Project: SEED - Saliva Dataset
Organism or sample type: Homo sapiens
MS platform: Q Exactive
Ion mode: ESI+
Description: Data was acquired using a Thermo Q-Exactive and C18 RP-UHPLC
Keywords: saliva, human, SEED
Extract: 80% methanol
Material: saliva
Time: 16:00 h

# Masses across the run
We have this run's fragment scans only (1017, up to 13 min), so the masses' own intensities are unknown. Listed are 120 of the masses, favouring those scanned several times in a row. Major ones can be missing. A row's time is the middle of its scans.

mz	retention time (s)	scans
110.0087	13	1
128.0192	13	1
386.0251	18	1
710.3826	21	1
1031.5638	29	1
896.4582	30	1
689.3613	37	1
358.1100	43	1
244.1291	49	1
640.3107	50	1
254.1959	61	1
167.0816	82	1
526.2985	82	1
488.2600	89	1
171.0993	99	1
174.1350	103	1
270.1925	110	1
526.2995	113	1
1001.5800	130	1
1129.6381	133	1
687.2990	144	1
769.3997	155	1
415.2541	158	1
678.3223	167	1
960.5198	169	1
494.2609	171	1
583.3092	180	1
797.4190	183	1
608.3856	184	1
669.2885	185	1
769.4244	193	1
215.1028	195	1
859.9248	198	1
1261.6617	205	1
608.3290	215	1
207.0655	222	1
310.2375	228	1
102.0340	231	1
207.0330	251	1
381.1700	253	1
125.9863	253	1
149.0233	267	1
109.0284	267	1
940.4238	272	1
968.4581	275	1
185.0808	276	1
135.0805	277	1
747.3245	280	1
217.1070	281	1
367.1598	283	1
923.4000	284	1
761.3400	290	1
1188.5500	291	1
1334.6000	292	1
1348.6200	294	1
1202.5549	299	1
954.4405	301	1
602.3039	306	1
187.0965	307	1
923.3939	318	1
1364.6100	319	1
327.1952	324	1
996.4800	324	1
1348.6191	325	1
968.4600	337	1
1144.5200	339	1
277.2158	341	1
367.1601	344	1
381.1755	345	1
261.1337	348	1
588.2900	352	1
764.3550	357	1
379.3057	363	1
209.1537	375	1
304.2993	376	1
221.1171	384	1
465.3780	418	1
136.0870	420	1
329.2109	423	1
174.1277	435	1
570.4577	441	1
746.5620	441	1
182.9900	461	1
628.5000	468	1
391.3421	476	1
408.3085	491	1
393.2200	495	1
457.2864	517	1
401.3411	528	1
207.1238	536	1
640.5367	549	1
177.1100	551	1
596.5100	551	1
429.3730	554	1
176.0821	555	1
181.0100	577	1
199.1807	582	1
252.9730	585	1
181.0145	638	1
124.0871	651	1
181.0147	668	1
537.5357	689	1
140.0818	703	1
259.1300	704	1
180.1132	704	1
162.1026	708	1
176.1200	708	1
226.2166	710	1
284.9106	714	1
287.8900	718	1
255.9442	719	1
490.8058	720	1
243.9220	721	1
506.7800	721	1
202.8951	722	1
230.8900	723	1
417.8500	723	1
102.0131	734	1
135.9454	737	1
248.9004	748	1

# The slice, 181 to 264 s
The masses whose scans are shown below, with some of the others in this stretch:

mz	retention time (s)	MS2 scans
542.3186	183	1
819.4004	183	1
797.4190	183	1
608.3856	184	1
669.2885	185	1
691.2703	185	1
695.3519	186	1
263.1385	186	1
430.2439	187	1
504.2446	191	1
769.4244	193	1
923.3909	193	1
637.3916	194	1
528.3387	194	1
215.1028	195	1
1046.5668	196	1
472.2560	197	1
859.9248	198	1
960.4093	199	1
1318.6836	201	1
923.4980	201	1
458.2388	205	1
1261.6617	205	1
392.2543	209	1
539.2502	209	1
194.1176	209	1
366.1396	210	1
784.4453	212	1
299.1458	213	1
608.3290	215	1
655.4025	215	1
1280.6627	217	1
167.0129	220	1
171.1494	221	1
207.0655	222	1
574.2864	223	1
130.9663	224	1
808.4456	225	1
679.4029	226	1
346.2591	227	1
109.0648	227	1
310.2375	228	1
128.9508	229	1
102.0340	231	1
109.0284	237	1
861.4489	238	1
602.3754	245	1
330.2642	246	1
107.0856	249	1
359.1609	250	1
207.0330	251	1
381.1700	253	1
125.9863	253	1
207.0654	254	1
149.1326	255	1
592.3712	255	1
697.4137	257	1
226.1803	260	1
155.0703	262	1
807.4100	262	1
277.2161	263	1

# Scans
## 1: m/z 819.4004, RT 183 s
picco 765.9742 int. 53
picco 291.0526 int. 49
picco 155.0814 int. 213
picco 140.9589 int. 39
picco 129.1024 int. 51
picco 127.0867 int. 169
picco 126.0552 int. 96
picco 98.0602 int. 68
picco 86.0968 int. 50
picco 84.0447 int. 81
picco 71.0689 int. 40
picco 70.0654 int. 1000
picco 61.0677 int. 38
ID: Likely formula C39H56N8O10 ([M+Na]+, ion C39H56N8NaO10+). Another ion of the same compound would help confirm this. Estimated probability 0.88.
Peak assignments:
  155.0814 C7H11N2O2+
  129.1024 C6H13N2O+
  127.0867 C6H11N2O+
  126.0552 C6H8NO2+
  98.0602 C5H8NO+
  86.0968 C5H12N+
  84.0447 C4H6NO+
  70.0654 C4H8N+

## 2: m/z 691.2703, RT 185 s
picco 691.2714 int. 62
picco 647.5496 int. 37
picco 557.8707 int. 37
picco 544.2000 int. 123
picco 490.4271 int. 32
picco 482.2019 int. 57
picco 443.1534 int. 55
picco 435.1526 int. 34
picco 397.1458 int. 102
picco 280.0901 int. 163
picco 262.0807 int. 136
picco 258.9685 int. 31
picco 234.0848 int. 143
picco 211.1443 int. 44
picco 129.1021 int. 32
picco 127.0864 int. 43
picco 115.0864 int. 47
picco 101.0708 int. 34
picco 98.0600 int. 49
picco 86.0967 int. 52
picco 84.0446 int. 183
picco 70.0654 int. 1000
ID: Likely formula C32H40N6O10 ([M+Na]+, ion C32H40N6NaO10+). Another ion of the same compound would help confirm this. Estimated probability 0.90.
Peak assignments:
  691.2714 C32H40N6NaO10+ precursor
  544.2000 C23H31N5NaO9+ (loss of C9H9NO)
  262.0807 C10H13N3NaO4+
  234.0848 C9H13N3NaO3+
  211.1443 C11H19N2O2+
  127.0864 C6H11N2O+
  115.0864 C5H11N2O+
  98.0600 C5H8NO+
  86.0967 C5H12N+
  84.0446 C4H6NO+
  70.0654 C4H8N+

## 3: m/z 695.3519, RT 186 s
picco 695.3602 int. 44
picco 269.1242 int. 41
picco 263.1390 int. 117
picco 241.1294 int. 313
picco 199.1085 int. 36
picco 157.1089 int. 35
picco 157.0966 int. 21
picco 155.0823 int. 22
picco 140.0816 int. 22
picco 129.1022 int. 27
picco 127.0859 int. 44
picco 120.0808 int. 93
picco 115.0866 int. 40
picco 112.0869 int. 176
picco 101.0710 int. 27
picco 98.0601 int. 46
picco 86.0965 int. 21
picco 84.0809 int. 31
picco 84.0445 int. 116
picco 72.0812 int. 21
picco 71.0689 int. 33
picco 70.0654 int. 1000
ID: Fragments with one fitting formula: 120.0808 C8H10N+, 112.0869 C5H10N3+, 84.0445 C4H6NO+, 70.0654 C4H8N+. Often a marker: 70.0654 (proline immonium); isomers are possible. Formula: undetermined. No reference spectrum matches.

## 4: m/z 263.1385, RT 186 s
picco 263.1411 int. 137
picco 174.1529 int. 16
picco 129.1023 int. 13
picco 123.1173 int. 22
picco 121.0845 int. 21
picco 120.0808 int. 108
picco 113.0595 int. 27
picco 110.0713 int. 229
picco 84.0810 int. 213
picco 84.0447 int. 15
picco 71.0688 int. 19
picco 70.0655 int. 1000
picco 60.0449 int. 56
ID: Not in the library, but it fragments like H-Leu-Phe-OH (CC(C)CC(N)C(=O)NC(Cc1ccccc1)C(=O)O) offset by -16.0313 = -CH4. Ion C14H19N2O3+, neutral C14H18N2O3. Treat the relationship as a lead only.
Peak assignments:
  263.1411 C14H19N2O3+ precursor
  129.1023 C6H13N2O+ (loss of C8H6O2)
  123.1173 C9H15+ (loss of C5H4N2O3)
  120.0808 C8H10N+ (loss of C6H9NO3)
  84.0810 C5H10N+ (loss of C9H9NO3)
  84.0447 C4H6NO+ (loss of C10H13NO2)
  70.0655 C4H8N+ (loss of C10H11NO3)
  60.0449 C2H6NO+

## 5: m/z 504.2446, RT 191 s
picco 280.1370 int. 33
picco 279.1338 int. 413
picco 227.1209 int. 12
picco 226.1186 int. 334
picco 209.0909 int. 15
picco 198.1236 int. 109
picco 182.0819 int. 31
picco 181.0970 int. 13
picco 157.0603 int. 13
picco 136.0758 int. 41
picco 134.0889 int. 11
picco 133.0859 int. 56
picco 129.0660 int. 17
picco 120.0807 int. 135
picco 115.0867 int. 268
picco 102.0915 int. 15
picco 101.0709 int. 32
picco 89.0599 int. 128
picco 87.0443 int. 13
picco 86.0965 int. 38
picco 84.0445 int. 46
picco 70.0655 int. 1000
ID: Likely formula C24H33N5O7 ([M+H]+, ion C24H34N5O7+). Estimated probability 1.00.
Candidates for C24H33N5O7 [M+H]+, with the chance of each:
  24% NC(=O)CCC(NC(=O)C1CCCN1)C(=O)N1CCCC1C(=O)NC(Cc1ccc(O)cc1)C(=O)O (in silico)
  76% something else
Peak assignments:
  279.1338 C14H19N2O4+
  226.1186 C10H16N3O3+
  198.1236 C9H16N3O2+
  136.0758 C8H10NO+
  120.0807 C8H10N+
  115.0867 C5H11N2O+
  84.0445 C4H6NO+
  70.0655 C4H8N+

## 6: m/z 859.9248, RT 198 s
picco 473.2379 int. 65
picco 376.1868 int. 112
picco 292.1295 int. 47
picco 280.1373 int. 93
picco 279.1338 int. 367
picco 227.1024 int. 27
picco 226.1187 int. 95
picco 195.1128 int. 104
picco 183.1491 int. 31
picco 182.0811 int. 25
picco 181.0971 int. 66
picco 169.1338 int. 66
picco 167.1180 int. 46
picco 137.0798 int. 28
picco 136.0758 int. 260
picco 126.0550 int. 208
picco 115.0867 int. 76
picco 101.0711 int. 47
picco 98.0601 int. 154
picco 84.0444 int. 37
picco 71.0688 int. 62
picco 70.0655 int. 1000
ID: Fragments with one fitting formula: 169.1338 C9H17N2O+, 136.0758 C8H10NO+, 115.0867 C5H11N2O+, 98.0601 C5H8NO+, 70.0655 C4H8N+. Often a marker: 136.0758 (tyrosine immonium), 70.0655 (proline immonium); isomers are possible. Formula: undetermined. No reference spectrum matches.

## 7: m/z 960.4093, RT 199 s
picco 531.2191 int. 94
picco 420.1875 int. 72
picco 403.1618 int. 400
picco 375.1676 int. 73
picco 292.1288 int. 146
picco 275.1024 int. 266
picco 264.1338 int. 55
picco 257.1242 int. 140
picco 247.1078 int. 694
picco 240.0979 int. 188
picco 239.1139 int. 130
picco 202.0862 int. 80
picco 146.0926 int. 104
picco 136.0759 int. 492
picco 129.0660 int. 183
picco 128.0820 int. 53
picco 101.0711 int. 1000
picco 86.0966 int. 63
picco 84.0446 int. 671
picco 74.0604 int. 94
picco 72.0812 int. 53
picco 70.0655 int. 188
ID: Fragments with one fitting formula: 136.0759 C8H10NO+, 129.0660 C5H9N2O2+, 101.0711 C4H9N2O+, 86.0966 C5H12N+, 84.0446 C4H6NO+, 74.0604 C3H8NO+, 72.0812 C4H10N+, 70.0655 C4H8N+. Often a marker: 136.0759 (tyrosine immonium), 84.0446 (glutamate or glutamine fragment), 70.0655 (proline immonium); isomers are possible. Formula: undetermined. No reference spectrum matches.

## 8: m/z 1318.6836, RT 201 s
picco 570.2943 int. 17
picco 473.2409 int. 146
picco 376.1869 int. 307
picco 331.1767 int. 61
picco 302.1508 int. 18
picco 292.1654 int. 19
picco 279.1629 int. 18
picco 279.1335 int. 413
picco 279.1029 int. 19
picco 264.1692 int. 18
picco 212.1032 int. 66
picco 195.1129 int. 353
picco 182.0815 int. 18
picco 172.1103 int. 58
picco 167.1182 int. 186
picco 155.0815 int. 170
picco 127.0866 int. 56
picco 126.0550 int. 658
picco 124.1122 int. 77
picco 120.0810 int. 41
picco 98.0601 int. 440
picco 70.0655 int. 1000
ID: Fragments with one fitting formula: 167.1182 C9H15N2O+, 126.0550 C6H8NO2+, 124.1122 C8H14N+, 98.0601 C5H8NO+, 70.0655 C4H8N+. Often a marker: 70.0655 (proline immonium); isomers are possible. Formula: undetermined. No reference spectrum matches.

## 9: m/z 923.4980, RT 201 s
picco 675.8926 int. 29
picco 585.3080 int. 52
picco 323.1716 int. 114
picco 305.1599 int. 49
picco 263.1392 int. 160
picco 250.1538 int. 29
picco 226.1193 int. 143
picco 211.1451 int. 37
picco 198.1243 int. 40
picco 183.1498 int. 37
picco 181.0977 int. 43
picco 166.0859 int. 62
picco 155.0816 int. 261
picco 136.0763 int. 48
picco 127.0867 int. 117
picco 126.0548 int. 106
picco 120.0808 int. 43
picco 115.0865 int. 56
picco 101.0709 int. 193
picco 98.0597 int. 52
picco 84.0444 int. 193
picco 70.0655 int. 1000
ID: Likely formula C45H66N10O11 ([M+H]+, ion C45H67N10O11+). Estimated probability 0.84. Class: Polypeptides.
Peak assignments:
  263.1392 C14H19N2O3+
  226.1193 C10H16N3O3+
  181.0977 C9H13N2O2+
  166.0859 C9H12NO2+
  155.0816 C7H11N2O2+
  136.0763 C8H10NO+
  127.0867 C6H11N2O+
  126.0548 C6H8NO2+
  120.0808 C8H10N+
  115.0865 C5H11N2O+
  101.0709 C4H9N2O+
  98.0597 C5H8NO+
  84.0444 C4H6NO+
  70.0655 C4H8N+

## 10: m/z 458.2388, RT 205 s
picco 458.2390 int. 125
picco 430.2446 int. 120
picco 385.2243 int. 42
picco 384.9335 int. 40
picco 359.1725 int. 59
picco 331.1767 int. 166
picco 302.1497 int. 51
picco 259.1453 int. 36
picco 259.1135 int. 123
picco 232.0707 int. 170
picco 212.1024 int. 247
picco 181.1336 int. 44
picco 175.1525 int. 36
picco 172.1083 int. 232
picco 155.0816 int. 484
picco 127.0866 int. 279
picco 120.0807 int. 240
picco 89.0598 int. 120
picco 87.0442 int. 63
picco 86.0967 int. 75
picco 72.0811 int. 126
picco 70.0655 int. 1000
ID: Likely formula C23H31N5O5 ([M+H]+, ion C23H32N5O5+). Estimated probability 0.80.
Candidates for C23H31N5O5 [M+H]+, with the chance of each:
  9% CC(C)C1NC(=O)C(Cc2ccccc2)NC(=O)CNC(=O)C2CCCN2C(=O)CNC1=O (in silico)
  5% CC(C)C1NC(=O)C(Cc2ccccc2)NC(=O)CNC(=O)CNC(=O)C2CCCN2C1=O (in silico)
  86% something else
Peak assignments:
  458.2390 C23H32N5O5+ precursor
  430.2446 C22H32N5O4+ (loss of CO)
  385.2243 C21H29N4O3+ (loss of C2H3NO2)
  359.1725 C18H23N4O4+ (loss of C5H9NO)
  331.1767 C17H23N4O3+ (loss of C6H9NO2)
  302.1497 C16H20N3O3+ (loss of C7H12N2O2)
  232.0707 C11H10N3O3+
  212.1024 C9H14N3O3+
  181.1336 C10H17N2O+
  172.1083 C7H14N3O2+
  155.0816 C7H11N2O2+
  127.0866 C6H11N2O+
  120.0807 C8H10N+
  87.0442 C4H7O2+
  86.0967 C5H12N+
  72.0811 C4H10N+
  70.0655 C4H8N+

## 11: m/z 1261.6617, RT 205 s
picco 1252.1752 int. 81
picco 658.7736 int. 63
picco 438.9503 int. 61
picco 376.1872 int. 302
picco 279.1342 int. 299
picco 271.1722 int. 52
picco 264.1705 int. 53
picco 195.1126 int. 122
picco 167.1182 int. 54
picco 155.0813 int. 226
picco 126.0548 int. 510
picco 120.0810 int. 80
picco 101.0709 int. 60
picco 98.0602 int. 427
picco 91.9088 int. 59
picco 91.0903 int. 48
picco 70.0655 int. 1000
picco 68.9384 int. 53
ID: Ion formula probably C65H89N12O14+. Estimated probability 0.51.
Peak assignments:
  271.1722 C7H23N6O5+
  264.1705 C14H22N3O2+
  195.1126 C10H15N2O2+
  167.1182 C9H15N2O+
  155.0813 C7H11N2O2+
  126.0548 C6H8NO2+
  120.0810 C8H10N+
  101.0709 C4H9N2O+
  98.0602 C5H8NO+
  70.0655 C4H8N+

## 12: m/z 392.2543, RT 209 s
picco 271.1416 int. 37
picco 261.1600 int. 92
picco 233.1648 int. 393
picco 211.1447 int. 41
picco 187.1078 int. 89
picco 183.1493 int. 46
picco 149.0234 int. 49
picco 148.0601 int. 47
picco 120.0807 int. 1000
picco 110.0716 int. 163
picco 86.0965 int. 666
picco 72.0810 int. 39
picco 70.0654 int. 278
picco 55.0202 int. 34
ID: Likely formula C21H33N3O4 ([M+H]+, ion C21H34N3O4+). Estimated probability 0.96.
Candidates for C21H33N3O4 [M+H]+, with the chance of each:
  9% Ile-Phe-Ile, CCC(C)C(N)C(=O)NC(Cc1ccccc1)C(=O)NC(C(=O)O)C(C)CC
  7% Leu-Phe-Ile, CCC(C)C(NC(=O)C(Cc1ccccc1)NC(=O)C(N)CC(C)C)C(=O)O
  5% Leu-Phe-Leu, CC(C)CC(N)C(=O)NC(Cc1ccccc1)C(=O)NC(CC(C)C)C(=O)O
  3% Ile-Phe-Leu, CCC(C)C(N)C(=O)NC(Cc1ccccc1)C(=O)NC(CC(C)C)C(=O)O
  76% something else
Peak assignments:
  261.1600 C15H21N2O2+ (loss of C6H13NO2)
  233.1648 C14H21N2O+ (loss of C7H13NO3)
  211.1447 C11H19N2O2+ (loss of C10H15NO2)
  187.1078 C8H15N2O3+
  183.1493 C10H19N2O+
  149.0234 C8H5O3+
  148.0601 C5H10NO4+
  120.0807 C8H10N+
  110.0716 C5H8N3+
  86.0965 C5H12N+
  70.0654 C4H8N+

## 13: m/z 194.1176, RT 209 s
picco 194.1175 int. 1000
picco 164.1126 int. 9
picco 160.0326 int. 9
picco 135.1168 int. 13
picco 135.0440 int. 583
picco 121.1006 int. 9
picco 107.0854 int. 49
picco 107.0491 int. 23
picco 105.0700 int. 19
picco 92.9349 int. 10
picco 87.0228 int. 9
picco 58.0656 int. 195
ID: [M]+ of C11H16NO2; best candidate, uncertain: (4-carboxyphenyl)methyl-trimethylazanium, C[N+](C)(C)Cc1ccc(C(=O)O)cc1. Estimated probability 0.57.
Candidates for C11H16NO2 [M]+, with the chance of each:
  57% (4-carboxyphenyl)methyl-trimethylazanium, C[N+](C)(C)Cc1ccc(C(=O)O)cc1
  6% (3-carboxyphenyl)methyl-trimethylazanium, C[N+](C)(C)Cc1cccc(C(=O)O)c1
  37% something else
Peak assignments:
  194.1175 C11H16NO2+ precursor
  135.0440 C8H7O2+ (loss of C3H9N)
  107.0854 C8H11+ (loss of C3H5NO2)
  58.0656 C3H8N+ (loss of C8H8O2)

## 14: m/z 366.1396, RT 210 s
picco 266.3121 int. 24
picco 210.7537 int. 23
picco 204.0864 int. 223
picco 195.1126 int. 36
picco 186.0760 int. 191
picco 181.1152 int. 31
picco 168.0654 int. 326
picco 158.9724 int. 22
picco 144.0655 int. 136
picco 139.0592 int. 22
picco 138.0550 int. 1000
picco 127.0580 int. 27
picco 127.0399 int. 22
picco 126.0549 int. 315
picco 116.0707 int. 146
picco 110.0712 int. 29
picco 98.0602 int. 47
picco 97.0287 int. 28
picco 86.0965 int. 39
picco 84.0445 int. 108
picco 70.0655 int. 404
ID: [M+H-H2O]+ of C14H25NO11; a weak lead is Gal.beta.1-4GlcNAc, CC(=O)NC1C(O)OC(CO)C(OC2OC(CO)C(O)C(O)C2O)C1O or something close to it. Estimated probability 0.63.
Peak assignments:
  204.0864 C8H14NO5+ (loss of C6H10O5)
  186.0760 C8H12NO4+ (loss of C6H12O6)
  168.0654 C8H10NO3+ (loss of C6H14O7)
  144.0655 C6H10NO3+
  138.0550 C7H8NO2+
  126.0549 C6H8NO2+
  116.0707 C5H10NO2+
  98.0602 C5H8NO+
  84.0445 C4H6NO+
  70.0655 C4H8N+

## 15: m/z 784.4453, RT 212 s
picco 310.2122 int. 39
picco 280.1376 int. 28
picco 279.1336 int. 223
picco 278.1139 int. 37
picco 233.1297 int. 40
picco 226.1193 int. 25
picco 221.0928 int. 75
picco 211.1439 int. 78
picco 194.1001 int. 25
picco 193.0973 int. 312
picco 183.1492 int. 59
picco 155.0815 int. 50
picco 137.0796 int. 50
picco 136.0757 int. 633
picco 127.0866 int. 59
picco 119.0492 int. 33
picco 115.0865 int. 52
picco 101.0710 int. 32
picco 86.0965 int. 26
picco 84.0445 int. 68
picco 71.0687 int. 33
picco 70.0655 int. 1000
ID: Ion formula probably C36H62N7O12+. This scan alone may not settle the call. Estimated probability 0.81.
Peak assignments:
  279.1336 C14H19N2O4+
  233.1297 C13H17N2O2+
  221.0928 C11H13N2O3+
  211.1439 C11H19N2O2+
  193.0973 C10H13N2O2+
  183.1492 C10H19N2O+
  155.0815 C7H11N2O2+
  136.0757 C8H10NO+
  127.0866 C6H11N2O+
  115.0865 C5H11N2O+
  84.0445 C4H6NO+
  70.0655 C4H8N+

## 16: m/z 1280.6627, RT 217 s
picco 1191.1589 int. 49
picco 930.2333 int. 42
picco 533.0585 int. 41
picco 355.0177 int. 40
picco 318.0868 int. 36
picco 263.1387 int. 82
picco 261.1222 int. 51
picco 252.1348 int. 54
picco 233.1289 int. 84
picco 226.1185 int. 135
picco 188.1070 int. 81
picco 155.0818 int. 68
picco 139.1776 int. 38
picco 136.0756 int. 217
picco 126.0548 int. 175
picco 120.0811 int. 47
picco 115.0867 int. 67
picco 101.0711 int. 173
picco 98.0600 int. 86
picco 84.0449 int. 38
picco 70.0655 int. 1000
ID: Fragments with one fitting formula: 155.0818 C7H11N2O2+, 115.0867 C5H11N2O+, 101.0711 C4H9N2O+, 70.0655 C4H8N+. Often a marker: 70.0655 (proline immonium); isomers are possible. Formula: undetermined. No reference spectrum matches.

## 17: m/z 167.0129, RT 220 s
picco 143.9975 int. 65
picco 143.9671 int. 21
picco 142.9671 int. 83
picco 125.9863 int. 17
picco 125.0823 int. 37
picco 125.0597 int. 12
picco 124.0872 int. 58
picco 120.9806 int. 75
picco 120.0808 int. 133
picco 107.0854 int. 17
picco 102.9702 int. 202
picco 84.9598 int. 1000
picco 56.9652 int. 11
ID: Reads as calcium adduct ion (CaC5H7N2O2+). Estimated probability 0.86.

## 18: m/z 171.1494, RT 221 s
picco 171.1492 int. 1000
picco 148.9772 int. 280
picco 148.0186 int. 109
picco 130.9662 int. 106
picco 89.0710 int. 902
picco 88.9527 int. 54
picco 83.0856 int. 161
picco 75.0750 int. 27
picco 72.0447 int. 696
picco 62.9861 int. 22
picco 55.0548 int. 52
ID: Likely formula C9H18N2O ([M+H]+, ion C9H19N2O+). Estimated probability 0.89.
Candidates for C9H18N2O [M+H]+, with the chance of each:
  14% 3-Cyclohexyl-1,1-dimethylurea, CN(C)C(=O)NC1CCCCC1
  86% something else
Peak assignments:
  171.1492 C9H19N2O+ precursor
  89.0710 C3H9N2O+ (loss of C6H10)
  83.0856 C6H11+ (loss of C3H8N2O)
  72.0447 C3H6NO+ (loss of C6H13N)
  55.0548 C4H7+ (loss of C5H12N2O)

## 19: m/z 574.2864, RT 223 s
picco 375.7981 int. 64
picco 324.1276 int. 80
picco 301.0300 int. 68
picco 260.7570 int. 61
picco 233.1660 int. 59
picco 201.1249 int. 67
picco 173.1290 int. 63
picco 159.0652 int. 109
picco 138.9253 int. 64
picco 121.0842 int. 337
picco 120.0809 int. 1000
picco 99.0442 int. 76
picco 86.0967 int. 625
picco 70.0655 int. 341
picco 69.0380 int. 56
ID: Ion formula probably C27H44NO12+. This scan alone may not settle the call. Estimated probability 0.76.
Peak assignments:
  324.1276 C12H22NO9+
  159.0652 C7H11O4+
  120.0809 C8H10N+
  99.0442 C5H7O2+
  86.0967 C5H12N+
  70.0655 C4H8N+

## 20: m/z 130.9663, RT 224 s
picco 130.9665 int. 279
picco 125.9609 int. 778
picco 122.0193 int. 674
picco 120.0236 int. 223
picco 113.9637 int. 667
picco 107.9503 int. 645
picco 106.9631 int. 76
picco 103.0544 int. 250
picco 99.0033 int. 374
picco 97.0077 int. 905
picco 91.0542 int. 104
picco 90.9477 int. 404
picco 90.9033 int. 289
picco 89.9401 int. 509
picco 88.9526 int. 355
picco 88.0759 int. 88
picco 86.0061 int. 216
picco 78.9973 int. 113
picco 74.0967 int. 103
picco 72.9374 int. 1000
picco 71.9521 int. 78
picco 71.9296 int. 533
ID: Reads as iron adduct ion (FeC2H5NO2+). Estimated probability 0.97.

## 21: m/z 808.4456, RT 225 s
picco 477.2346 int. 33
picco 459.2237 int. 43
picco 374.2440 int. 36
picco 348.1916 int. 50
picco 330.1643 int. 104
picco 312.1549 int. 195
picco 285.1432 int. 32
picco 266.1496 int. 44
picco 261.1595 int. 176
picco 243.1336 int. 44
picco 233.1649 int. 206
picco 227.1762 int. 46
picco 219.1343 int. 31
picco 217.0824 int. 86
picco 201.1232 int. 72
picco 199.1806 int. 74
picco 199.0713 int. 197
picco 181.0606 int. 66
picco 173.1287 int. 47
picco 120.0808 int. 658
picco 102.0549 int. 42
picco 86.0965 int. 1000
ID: Likely formula C38H61N7O12 ([M+H]+, ion C38H62N7O12+). Estimated probability 0.88.
Peak assignments:
  312.1549 C14H22N3O5+
  266.1496 C13H20N3O3+
  261.1595 C15H21N2O2+
  243.1336 C11H19N2O4+
  233.1649 C14H21N2O+
  227.1762 C12H23N2O2+
  201.1232 C9H17N2O3+
  199.1806 C11H23N2O+
  199.0713 C8H11N2O4+
  181.0606 C8H9N2O3+
  173.1287 C8H17N2O2+
  120.0808 C8H10N+
  102.0549 C4H8NO2+
  86.0965 C5H12N+

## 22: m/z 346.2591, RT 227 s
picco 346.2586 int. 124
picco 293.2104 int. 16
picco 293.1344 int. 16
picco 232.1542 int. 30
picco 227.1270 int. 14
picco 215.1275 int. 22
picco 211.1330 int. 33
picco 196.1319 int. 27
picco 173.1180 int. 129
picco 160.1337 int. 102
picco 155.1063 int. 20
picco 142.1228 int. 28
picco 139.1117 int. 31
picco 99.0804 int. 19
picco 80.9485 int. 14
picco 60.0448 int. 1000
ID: Ion formula probably C18H36NO5+. This scan alone may not settle the call. Estimated probability 0.75.
Peak assignments:
  346.2586 C18H36NO5+ precursor
  173.1180 C9H17O3+ (loss of C9H19NO2)
  160.1337 C8H18NO2+ (loss of C10H18O3)
  60.0448 C2H6NO+

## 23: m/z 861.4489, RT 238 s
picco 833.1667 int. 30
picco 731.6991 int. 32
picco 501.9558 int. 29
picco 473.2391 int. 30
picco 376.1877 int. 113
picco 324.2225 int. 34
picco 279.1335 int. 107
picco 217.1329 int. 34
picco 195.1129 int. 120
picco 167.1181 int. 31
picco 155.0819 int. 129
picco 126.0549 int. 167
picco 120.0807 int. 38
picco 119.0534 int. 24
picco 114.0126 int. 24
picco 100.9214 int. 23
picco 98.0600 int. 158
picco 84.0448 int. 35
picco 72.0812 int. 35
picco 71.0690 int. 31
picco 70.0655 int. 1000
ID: Likely formula C44H60N8O10 ([M+H]+, ion C44H61N8O10+). Estimated probability 0.89.
Candidates for C44H60N8O10 [M+H]+, with the chance of each:
  22% O=C(O)C(Cc1ccc(O)cc1)NC(=O)C1CCCN1C(=O)C1CCCN1C(=O)C1CCCN1C(=O)C1CCCN1C(=O)C1CCCN1C(=O)C1CCCN1C(=O)C1CCCN1 (in silico)
  78% something else
Peak assignments:
  279.1335 C14H19N2O4+
  195.1129 C10H15N2O2+
  155.0819 C7H11N2O2+
  126.0549 C6H8NO2+
  98.0600 C5H8NO+
  70.0655 C4H8N+

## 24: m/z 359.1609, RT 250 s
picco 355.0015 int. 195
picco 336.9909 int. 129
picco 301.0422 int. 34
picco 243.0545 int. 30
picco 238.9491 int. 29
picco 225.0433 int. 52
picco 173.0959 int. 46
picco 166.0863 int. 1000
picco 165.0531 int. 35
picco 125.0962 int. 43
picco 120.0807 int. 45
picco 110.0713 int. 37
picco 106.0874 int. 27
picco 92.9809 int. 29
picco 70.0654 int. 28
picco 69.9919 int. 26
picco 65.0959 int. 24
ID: Candidate ion formulas, none certain: C19H23N2O5+, score 0.27. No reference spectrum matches.

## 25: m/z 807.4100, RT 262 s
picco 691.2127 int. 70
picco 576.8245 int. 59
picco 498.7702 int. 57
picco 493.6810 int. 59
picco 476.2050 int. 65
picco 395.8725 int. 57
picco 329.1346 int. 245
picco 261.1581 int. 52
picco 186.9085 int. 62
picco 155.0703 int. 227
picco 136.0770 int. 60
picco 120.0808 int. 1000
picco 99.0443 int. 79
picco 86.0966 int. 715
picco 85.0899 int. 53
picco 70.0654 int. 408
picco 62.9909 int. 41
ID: Fragments with one fitting formula: 120.0808 C8H10N+, 99.0443 C5H7O2+, 86.0966 C5H12N+, 70.0654 C4H8N+. Often a marker: 120.0808 (phenylalanine immonium), 86.0966 (leucine or isoleucine immonium), 70.0654 (proline immonium); isomers are possible. Formula: undetermined. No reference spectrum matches.

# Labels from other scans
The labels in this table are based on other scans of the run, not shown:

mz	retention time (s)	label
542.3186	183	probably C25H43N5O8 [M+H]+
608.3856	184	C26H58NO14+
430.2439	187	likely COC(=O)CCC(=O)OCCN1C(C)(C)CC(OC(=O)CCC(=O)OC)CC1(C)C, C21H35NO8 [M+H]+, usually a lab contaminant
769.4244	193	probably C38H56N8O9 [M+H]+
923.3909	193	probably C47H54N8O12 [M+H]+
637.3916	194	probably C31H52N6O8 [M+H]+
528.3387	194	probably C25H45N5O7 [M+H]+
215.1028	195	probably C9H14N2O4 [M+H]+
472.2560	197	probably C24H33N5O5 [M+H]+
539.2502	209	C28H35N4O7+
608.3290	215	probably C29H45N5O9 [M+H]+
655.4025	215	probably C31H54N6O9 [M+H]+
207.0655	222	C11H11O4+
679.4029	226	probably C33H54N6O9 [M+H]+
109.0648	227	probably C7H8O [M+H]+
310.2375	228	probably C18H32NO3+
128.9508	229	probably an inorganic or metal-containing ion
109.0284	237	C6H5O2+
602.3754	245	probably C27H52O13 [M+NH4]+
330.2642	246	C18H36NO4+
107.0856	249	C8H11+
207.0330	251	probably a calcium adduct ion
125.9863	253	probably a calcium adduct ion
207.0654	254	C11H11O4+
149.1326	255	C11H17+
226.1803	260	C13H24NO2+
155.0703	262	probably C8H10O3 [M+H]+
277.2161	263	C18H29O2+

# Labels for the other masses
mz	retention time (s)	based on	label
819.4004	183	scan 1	probably C39H56N8O10 [M+Na]+
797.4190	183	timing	probably [M+H]+ of the molecule that gives 819.4004 (C39H56N8O10)
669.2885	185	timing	probably [M+H]+ of the molecule that gives 691.2703 (C32H40N6O10)
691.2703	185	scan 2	probably C32H40N6O10 [M+Na]+
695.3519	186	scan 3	unassigned
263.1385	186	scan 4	C14H19N2O3+
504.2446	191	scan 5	probably C24H33N5O7 [M+H]+
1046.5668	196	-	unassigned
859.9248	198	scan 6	unassigned
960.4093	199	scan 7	unassigned
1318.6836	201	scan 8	unassigned
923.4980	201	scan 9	probably C45H66N10O11 [M+H]+
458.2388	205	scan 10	probably C23H31N5O5 [M+H]+
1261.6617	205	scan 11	tentatively C65H89N12O14+
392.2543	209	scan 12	probably C21H33N3O4 [M+H]+
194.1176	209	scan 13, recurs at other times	tentatively (4-carboxyphenyl)methyl-trimethylazanium, C11H16NO2 [M]+, usually a lab contaminant (perhaps background, or a peak's tail)
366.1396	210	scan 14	tentatively Gal.beta.1-4GlcNAc or an isomer, C14H25NO11 [M+H-H2O]+
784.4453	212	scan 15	tentatively C36H62N7O12+
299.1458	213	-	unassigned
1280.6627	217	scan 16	unassigned
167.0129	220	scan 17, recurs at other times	probably a calcium adduct ion (perhaps background, or a peak's tail)
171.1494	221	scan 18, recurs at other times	probably C9H18N2O [M+H]+ (perhaps background, or a peak's tail)
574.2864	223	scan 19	tentatively C27H44NO12+
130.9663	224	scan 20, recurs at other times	probably an iron adduct ion (perhaps background, or a peak's tail)
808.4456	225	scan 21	probably C38H61N7O12 [M+H]+
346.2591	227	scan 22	tentatively C18H36NO5+
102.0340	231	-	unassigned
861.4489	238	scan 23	probably C44H60N8O10 [M+H]+
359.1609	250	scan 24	unassigned
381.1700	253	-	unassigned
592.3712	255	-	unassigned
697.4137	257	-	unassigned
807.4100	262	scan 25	unassigned

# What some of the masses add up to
- At 183 s, 2 masses probably come from one molecule, C39H56N8O10: 819.4004 [M+Na]+ and 797.4190 [M+H]+.
- At 185 s, 2 masses probably come from one molecule, C32H40N6O10: 691.2703 [M+Na]+ and 669.2885 [M+H]+.